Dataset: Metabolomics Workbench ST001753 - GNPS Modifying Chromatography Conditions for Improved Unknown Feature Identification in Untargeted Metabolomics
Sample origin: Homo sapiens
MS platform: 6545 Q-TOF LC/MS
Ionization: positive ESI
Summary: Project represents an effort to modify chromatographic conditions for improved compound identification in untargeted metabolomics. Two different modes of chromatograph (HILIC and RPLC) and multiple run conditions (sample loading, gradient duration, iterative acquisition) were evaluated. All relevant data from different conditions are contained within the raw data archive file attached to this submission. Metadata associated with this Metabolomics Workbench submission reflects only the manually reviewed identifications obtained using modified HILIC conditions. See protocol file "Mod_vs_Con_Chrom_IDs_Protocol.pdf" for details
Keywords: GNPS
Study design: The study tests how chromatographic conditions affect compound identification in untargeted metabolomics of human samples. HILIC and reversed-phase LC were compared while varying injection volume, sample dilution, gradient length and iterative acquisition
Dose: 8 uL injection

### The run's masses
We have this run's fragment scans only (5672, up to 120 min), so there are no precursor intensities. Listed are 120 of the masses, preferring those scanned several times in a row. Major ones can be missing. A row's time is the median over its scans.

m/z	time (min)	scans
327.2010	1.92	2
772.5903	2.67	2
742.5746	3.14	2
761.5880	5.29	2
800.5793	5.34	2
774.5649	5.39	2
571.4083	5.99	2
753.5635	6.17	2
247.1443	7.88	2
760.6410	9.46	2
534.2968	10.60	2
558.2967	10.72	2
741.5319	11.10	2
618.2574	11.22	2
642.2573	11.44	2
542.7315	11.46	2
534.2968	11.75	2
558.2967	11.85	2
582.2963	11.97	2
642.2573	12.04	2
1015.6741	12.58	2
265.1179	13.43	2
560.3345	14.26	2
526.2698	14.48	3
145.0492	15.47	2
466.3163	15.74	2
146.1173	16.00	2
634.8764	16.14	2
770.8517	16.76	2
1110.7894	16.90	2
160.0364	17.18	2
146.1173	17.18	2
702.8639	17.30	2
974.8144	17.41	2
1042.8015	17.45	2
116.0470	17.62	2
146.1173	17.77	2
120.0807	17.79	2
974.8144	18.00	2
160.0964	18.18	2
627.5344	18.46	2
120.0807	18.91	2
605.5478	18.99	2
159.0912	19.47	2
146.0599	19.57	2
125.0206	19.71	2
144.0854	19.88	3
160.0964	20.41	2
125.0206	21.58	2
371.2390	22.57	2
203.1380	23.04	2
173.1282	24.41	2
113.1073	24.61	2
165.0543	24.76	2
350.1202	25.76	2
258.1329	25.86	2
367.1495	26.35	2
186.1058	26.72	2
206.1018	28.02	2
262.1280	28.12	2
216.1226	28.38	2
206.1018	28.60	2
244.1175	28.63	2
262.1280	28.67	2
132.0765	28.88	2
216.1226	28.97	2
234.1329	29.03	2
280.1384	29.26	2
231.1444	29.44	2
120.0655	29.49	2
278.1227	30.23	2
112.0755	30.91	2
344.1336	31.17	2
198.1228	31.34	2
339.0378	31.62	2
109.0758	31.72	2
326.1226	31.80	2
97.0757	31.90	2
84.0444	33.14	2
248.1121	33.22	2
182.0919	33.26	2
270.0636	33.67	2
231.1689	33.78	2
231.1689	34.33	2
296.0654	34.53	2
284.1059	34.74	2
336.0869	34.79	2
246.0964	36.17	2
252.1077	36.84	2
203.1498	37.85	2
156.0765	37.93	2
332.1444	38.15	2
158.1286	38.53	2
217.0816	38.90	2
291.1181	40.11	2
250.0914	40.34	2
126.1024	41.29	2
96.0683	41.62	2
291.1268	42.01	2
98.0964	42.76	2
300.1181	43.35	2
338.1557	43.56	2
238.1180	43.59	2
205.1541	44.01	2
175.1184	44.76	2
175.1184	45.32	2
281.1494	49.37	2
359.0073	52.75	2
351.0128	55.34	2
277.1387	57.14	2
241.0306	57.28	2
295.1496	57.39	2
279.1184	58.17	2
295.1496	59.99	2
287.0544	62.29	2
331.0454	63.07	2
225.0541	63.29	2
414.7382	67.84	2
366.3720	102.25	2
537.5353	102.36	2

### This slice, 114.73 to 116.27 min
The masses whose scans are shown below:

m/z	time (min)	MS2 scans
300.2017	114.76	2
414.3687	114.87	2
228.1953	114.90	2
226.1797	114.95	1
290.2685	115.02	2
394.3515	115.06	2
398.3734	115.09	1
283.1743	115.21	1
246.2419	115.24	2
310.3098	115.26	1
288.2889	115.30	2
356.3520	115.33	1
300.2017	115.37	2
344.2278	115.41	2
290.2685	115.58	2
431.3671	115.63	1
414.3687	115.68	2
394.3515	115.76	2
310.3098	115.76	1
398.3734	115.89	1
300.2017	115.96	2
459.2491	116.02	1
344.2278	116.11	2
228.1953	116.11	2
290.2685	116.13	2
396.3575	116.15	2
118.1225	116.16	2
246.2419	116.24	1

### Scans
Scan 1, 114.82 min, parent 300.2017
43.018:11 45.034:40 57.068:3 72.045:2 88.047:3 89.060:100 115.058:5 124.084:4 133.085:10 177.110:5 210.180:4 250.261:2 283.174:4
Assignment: [M+NH4]+ of C12H26O7, probably Hexaethylene glycol, OCCOCCOCCOCCOCCOCCO. (p = 0.89).
Peaks: 89.060 = C4H9O2+ from *CCOCCO | 45.034 = C2H5O+ | 43.018 = C2H3O+
Chance of each structure for C12H26O7 [M+NH4]+: Hexaethylene glycol, OCCOCCOCCOCCOCCOCCO 0.89 | not listed 0.11

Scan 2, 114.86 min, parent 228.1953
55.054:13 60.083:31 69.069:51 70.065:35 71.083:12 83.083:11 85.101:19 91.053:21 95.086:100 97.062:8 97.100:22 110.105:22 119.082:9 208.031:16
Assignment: Ion C13H26NO2+, likely [M+H]+ of C13H25NO2; structure open. (p = 0.78).
Peaks: 95.086 = C7H11+ | 91.053 = C7H7+ | 85.101 = C6H13+ | 70.065 = C4H8N+ | 69.069 = C5H9+ | 55.054 = C4H7+

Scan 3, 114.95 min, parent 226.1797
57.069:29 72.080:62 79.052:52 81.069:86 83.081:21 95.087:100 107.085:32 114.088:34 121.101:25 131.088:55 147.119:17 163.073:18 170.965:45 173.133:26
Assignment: Tentative composition C13H24NO2+. Some main peaks are unassigned, so the spectrum may be mixed.

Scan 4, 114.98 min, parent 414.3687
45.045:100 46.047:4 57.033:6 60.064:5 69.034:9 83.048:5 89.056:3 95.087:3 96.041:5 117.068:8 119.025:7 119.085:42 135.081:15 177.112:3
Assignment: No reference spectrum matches. Ranked ion formulas (unconfirmed): C23H48N3O3+ 0.39. Small ions: 119.085 C9H11+, 69.034 C4H5O+, 57.033 C3H5O+.

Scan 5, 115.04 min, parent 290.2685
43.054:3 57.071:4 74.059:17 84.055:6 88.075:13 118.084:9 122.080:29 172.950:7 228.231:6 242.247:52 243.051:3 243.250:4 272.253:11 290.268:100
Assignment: Ion formula C16H36NO3+; adduct and structure open. (p = 0.96). Class: Organonitrogen compounds. A better scan would help confirm this.
Peaks: 290.268 = C16H36NO3+ (precursor) | 242.247 = C15H32NO+ | 228.231 = C14H30NO+ | 88.075 = C4H10NO+ | 74.059 = C3H8NO+ | 57.071 = C4H9+ | 43.054 = C3H7+
Chance of each structure for C16H35NO3 [M+H]+: N,N-bis(2-hydroxyethyl)dodecan-1-amine oxide, CCCCCCCCCCCC[N+]([O-])(CCO)CCO 0.49 | not listed 0.51

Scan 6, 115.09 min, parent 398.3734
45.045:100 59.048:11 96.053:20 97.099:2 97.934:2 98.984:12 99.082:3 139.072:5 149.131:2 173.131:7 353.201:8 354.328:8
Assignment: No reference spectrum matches. Ranked ion formulas (unconfirmed): C23H48N3O2+ 0.16. Small ions: 59.048 C3H7O+.

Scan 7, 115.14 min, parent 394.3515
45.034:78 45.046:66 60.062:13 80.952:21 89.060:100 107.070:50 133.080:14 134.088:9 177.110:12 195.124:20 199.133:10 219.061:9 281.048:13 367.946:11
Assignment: Ion C21H48NO5+, likely [M+NH4]+ of C21H44O5; structure open. (p = 0.91). Class: Organooxygen compounds. A better scan would help confirm this.
Peaks: 199.133 = C11H19O3+ | 107.070 = C4H11O3+ | 45.034 = C2H5O+
Chance of each structure for C21H44O5 [M+NH4]+: 2-[2-[2-(2-tridecoxyethoxy)ethoxy]ethoxy]ethanol, CCCCCCCCCCCCCOCCOCCOCCOCCO 0.12 | 2-[2-[2-(2-tridecan-7-yloxyethoxy)ethoxy]ethoxy]ethanol, CCCCCCC(CCCCCC)OCCOCCOCCOCCO 0.06 | CCCCCCCCCCCC(C)OCCOCCOCCOCCO (in silico) 0.04 | not listed 0.78

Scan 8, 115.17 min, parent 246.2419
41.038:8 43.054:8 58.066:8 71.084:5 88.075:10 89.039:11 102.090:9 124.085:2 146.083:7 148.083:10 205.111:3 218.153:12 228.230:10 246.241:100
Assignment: Ion formula C14H32NO2+; adduct and structure open.

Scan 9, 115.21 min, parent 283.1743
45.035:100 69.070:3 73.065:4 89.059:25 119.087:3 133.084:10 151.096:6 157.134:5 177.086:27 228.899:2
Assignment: Tentative composition C12H27O7+. Another ion of the same compound would help confirm this.

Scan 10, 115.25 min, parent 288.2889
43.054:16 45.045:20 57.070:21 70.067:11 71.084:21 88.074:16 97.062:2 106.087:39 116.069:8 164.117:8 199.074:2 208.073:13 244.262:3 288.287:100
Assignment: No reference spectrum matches. No formula scored well. Small ions: 106.087 C4H12NO2+, 57.070 C4H9+, 43.054 C3H7+.

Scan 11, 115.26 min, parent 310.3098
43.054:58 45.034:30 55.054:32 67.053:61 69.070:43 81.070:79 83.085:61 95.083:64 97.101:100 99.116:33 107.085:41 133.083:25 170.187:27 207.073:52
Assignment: Ion formula C20H40NO+; adduct and structure open. (p = 0.99).
Peaks: 107.085 = C8H11+ | 99.116 = C7H15+ | 97.101 = C7H13+ | 83.085 = C6H11+ | 81.070 = C6H9+ | 69.070 = C5H9+ | 55.054 = C4H7+ | 45.034 = C2H5O+ | 43.054 = C3H7+

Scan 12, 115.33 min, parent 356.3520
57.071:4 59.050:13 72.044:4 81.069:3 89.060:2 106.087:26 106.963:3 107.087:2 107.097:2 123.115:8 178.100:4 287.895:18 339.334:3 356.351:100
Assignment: Tentative composition C22H46NO2+. (p = 0.79).
Peaks: 356.351 = C22H46NO2+ (precursor) | 106.087 = C4H12NO2+ | 81.069 = C6H9+ | 72.044 = C3H6NO+ | 59.050 = C3H7O+
Chance of each structure for C22H42O2 [M+NH4]+: octadec-9-enyl butanoate, CCCCCCCCC=CCCCCCCCCOC(=O)CCC 0.13 | [(Z)-icos-15-enyl] acetate, CCCCC=CCCCCCCCCCCCCCCOC(C)=O 0.09 | octadec-11-enyl butanoate, CCCCCCC=CCCCCCCCCCCOC(=O)CCC 0.07 | 7Z-Octadecenyl isobutyrate, CCCCCCCCCCC=CCCCCCCOC(=O)C(C)C 0.06 | not listed 0.65

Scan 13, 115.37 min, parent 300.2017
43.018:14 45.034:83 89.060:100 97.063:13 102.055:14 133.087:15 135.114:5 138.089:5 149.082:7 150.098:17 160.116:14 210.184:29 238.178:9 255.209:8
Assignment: [M+NH4]+ of C12H26O7, probably Hexaethylene glycol, OCCOCCOCCOCCOCCOCCO. (p = 0.86). Class: Organooxygen compounds.
Peaks: 149.082 = C6H13O4+ from *OCCOCCOCCO | 133.087 = C6H13O3+ from *CCOCCOCCO | 89.060 = C4H9O2+ from *CCOCCO | 45.034 = C2H5O+ | 43.018 = C2H3O+
Chance of each structure for C12H26O7 [M+NH4]+: Hexaethylene glycol, OCCOCCOCCOCCOCCOCCO 0.86 | not listed 0.14

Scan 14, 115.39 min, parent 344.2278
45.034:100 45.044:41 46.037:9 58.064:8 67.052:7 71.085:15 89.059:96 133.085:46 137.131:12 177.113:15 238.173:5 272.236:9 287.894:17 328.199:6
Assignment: [M+NH4]+ of C14H30O8, probably heptaethylene glycol, OCCOCCOCCOCCOCCOCCOCCO. (p = 0.83). Class: Organooxygen compounds. A better scan would help confirm this.
Peaks: 133.085 = C6H13O3+ from *CCOCCOCCO | 89.059 = C4H9O2+ from *CCOCCO | 71.085 = C5H11+ | 45.034 = C2H5O+
Chance of each structure for C14H30O8 [M+NH4]+: heptaethylene glycol, OCCOCCOCCOCCOCCOCCOCCO 0.83 | not listed 0.17

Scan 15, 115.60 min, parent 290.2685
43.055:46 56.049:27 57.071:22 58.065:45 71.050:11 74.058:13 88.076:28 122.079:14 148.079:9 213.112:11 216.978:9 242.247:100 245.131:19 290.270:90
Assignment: [M+H]+ of C16H35NO3; a weak lead is N,N-bis(2-hydroxyethyl)dodecan-1-amine oxide, CCCCCCCCCCCC[N+]([O-])(CCO)CCO or something close to it. (p = 0.52). Class: Organonitrogen compounds.
Peaks: 290.270 = C16H36NO3+ (precursor) | 242.247 = C15H32NO+ | 88.076 = C4H10NO+ | 71.050 = C4H7O+ | 58.065 = C3H8N+ | 57.071 = C4H9+ | 56.049 = C3H6N+ | 43.055 = C3H7+

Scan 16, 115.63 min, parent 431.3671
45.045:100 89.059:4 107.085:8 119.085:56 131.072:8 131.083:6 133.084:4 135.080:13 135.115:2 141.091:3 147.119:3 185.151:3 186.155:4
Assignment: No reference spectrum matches. No formula scored well. Small ions: 119.085 C9H11+, 107.085 C8H11+.

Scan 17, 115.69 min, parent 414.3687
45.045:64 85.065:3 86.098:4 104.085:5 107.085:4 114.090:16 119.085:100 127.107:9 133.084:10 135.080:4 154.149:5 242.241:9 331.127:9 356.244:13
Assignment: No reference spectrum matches. Ranked ion formulas (unconfirmed): C23H48N3O3+ 0.29.

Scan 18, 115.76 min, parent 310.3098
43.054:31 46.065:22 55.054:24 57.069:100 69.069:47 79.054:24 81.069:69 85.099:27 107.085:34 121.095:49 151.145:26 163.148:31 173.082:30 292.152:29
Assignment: Ion C20H40NO+, likely [M+H]+ of C20H39NO; structure open. (p = 0.78).
Peaks: 163.148 = C12H19+ | 107.085 = C8H11+ | 81.069 = C6H9+ | 79.054 = C6H7+ | 69.069 = C5H9+ | 57.069 = C4H9+ | 55.054 = C4H7+ | 46.065 = C2H8N+ | 43.054 = C3H7+

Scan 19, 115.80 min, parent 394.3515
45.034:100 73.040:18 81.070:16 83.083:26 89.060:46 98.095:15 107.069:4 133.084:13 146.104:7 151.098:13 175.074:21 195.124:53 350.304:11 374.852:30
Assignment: Tentative composition C21H48NO5+. A better scan would help confirm this.

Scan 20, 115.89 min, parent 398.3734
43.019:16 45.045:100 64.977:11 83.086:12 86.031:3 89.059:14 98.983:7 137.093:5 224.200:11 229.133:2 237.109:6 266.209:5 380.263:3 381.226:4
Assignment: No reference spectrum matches. Ranked ion formulas (unconfirmed): C23H48N3O2+ 0.33. Small ions: 89.059 C4H9O2+, 83.086 C6H11+, 43.019 C2H3O+.

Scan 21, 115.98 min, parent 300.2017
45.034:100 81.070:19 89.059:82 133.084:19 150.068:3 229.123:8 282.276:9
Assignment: [M+NH4]+ of C12H26O7, probably Hexaethylene glycol, OCCOCCOCCOCCOCCOCCO. (p = 0.89).
Peaks: 89.059 = C4H9O2+ from *CCOCCO | 81.070 = C6H9+ | 45.034 = C2H5O+
Chance of each structure for C12H26O7 [M+NH4]+: Hexaethylene glycol, OCCOCCOCCOCCOCCOCCO 0.89 | not listed 0.11

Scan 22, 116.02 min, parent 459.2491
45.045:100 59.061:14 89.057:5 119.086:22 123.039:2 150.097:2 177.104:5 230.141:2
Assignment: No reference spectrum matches. No formula scored well. Small ions: 119.086 C9H11+, 59.061 C2H7N2+.

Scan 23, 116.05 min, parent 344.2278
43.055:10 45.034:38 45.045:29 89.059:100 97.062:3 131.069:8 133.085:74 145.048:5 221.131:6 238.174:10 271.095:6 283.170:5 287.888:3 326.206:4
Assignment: [M+NH4]+ of C14H30O8, probably heptaethylene glycol, OCCOCCOCCOCCOCCOCCOCCO. (p = 0.84). Class: Organooxygen compounds. A better scan would help confirm this.
Peaks: 133.085 = C6H13O3+ from *CCOCCOCCO | 89.059 = C4H9O2+ from *CCOCCO | 45.034 = C2H5O+ | 43.055 = C3H7+
Chance of each structure for C14H30O8 [M+NH4]+: heptaethylene glycol, OCCOCCOCCOCCOCCOCCOCCO 0.84 | not listed 0.16

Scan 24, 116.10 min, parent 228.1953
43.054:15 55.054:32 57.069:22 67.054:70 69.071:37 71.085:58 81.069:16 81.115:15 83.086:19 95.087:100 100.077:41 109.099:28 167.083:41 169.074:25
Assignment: Ion formula C13H26NO2+; adduct and structure open. (p = 0.97).
Peaks: 83.086 = C6H11+ | 81.069 = C6H9+ | 71.085 = C5H11+ | 69.071 = C5H9+ | 67.054 = C5H7+ | 57.069 = C4H9+ | 55.054 = C4H7+ | 43.054 = C3H7+

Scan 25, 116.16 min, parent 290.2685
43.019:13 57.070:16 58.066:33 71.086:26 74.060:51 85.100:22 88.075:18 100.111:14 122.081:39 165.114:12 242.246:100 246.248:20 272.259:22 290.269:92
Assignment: Ion formula C16H36NO3+; adduct and structure open. A better scan would help confirm this.

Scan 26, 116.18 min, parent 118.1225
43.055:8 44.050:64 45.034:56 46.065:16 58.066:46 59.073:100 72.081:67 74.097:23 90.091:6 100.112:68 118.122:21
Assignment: [M+H]+ of C6H15NO, probably N,N-Diethylethanolamine, CCN(CC)CCO. (p = 0.80). Class: Organonitrogen compounds.
Peaks: 118.122 = C6H16NO+ (precursor) | 100.112 = C6H14N+ | 90.091 = C4H12NO+ | 74.097 = C4H12N+ | 72.081 = C4H10N+ | 58.066 = C3H8N+ | 46.065 = C2H8N+ | 45.034 = C2H5O+ | 44.050 = C2H6N+ | 43.055 = C3H7+
Chance of each structure for C6H15NO [M+H]+: N,N-Diethylethanolamine, CCN(CC)CCO 0.80 | not listed 0.20

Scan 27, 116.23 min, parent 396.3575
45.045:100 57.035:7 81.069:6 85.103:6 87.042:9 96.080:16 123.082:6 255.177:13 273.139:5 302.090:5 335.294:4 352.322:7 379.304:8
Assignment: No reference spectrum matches. Ranked ion formulas (unconfirmed): C23H46N3O2+ 0.17.

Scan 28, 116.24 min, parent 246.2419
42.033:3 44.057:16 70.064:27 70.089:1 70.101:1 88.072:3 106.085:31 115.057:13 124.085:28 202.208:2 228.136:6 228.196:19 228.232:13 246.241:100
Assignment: Ion formula C14H32NO2+; adduct and structure open.

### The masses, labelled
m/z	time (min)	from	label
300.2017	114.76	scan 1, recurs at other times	likely Hexaethylene glycol, C12H26O7 [M+NH4]+, usually a lab contaminant (perhaps background, or a peak's tail)
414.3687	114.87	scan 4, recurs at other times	no label (perhaps background, or a peak's tail)
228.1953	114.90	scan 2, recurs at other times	probably C13H25NO2 [M+H]+ (perhaps background, or a peak's tail)
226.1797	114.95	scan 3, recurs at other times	tentatively C13H24NO2+ (the spectrum may be mixed) (perhaps background, or a peak's tail)
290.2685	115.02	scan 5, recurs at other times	probably C16H36NO3+ (perhaps background, or a peak's tail)
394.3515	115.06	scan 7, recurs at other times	probably C21H44O5 [M+NH4]+ (perhaps background, or a peak's tail)
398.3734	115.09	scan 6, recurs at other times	no label (perhaps background, or a peak's tail)
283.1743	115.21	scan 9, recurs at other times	tentatively C12H27O7+ (perhaps background, or a peak's tail)
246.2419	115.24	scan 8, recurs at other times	probably C14H32NO2+ (perhaps background, or a peak's tail)
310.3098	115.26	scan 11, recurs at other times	C20H40NO+ (perhaps background, or a peak's tail)
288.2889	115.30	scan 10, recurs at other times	no label (perhaps background, or a peak's tail)
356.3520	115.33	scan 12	tentatively C22H46NO2+
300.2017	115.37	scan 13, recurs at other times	likely Hexaethylene glycol, C12H26O7 [M+NH4]+, usually a lab contaminant (perhaps background, or a peak's tail)
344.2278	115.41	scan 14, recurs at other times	likely heptaethylene glycol, C14H30O8 [M+NH4]+, usually a lab contaminant (perhaps background, or a peak's tail)
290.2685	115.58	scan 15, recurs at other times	tentatively N,N-bis(2-hydroxyethyl)dodecan-1-amine oxide or an isomer, C16H35NO3 [M+H]+, usually a lab contaminant (perhaps background, or a peak's tail)
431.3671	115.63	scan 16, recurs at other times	no label (perhaps background, or a peak's tail)
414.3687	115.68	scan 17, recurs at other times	no label (perhaps background, or a peak's tail)
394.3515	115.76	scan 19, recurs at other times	tentatively C21H48NO5+ (perhaps background, or a peak's tail)
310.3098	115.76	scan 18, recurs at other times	probably C20H39NO [M+H]+ (perhaps background, or a peak's tail)
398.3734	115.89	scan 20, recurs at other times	no label (perhaps background, or a peak's tail)
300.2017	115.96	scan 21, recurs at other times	likely Hexaethylene glycol, C12H26O7 [M+NH4]+, usually a lab contaminant (perhaps background, or a peak's tail)
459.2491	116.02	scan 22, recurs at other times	no label (perhaps background, or a peak's tail)
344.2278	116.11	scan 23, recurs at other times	likely heptaethylene glycol, C14H30O8 [M+NH4]+, usually a lab contaminant (perhaps background, or a peak's tail)
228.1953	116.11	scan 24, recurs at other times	C13H26NO2+ (perhaps background, or a peak's tail)
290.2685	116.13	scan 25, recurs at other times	probably C16H36NO3+ (perhaps background, or a peak's tail)
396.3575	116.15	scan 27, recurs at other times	no label (perhaps background, or a peak's tail)
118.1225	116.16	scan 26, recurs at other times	likely N,N-Diethylethanolamine, C6H15NO [M+H]+, usually a lab contaminant (perhaps background, or a peak's tail)
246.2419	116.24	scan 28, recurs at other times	probably C14H32NO2+ (perhaps background, or a peak's tail)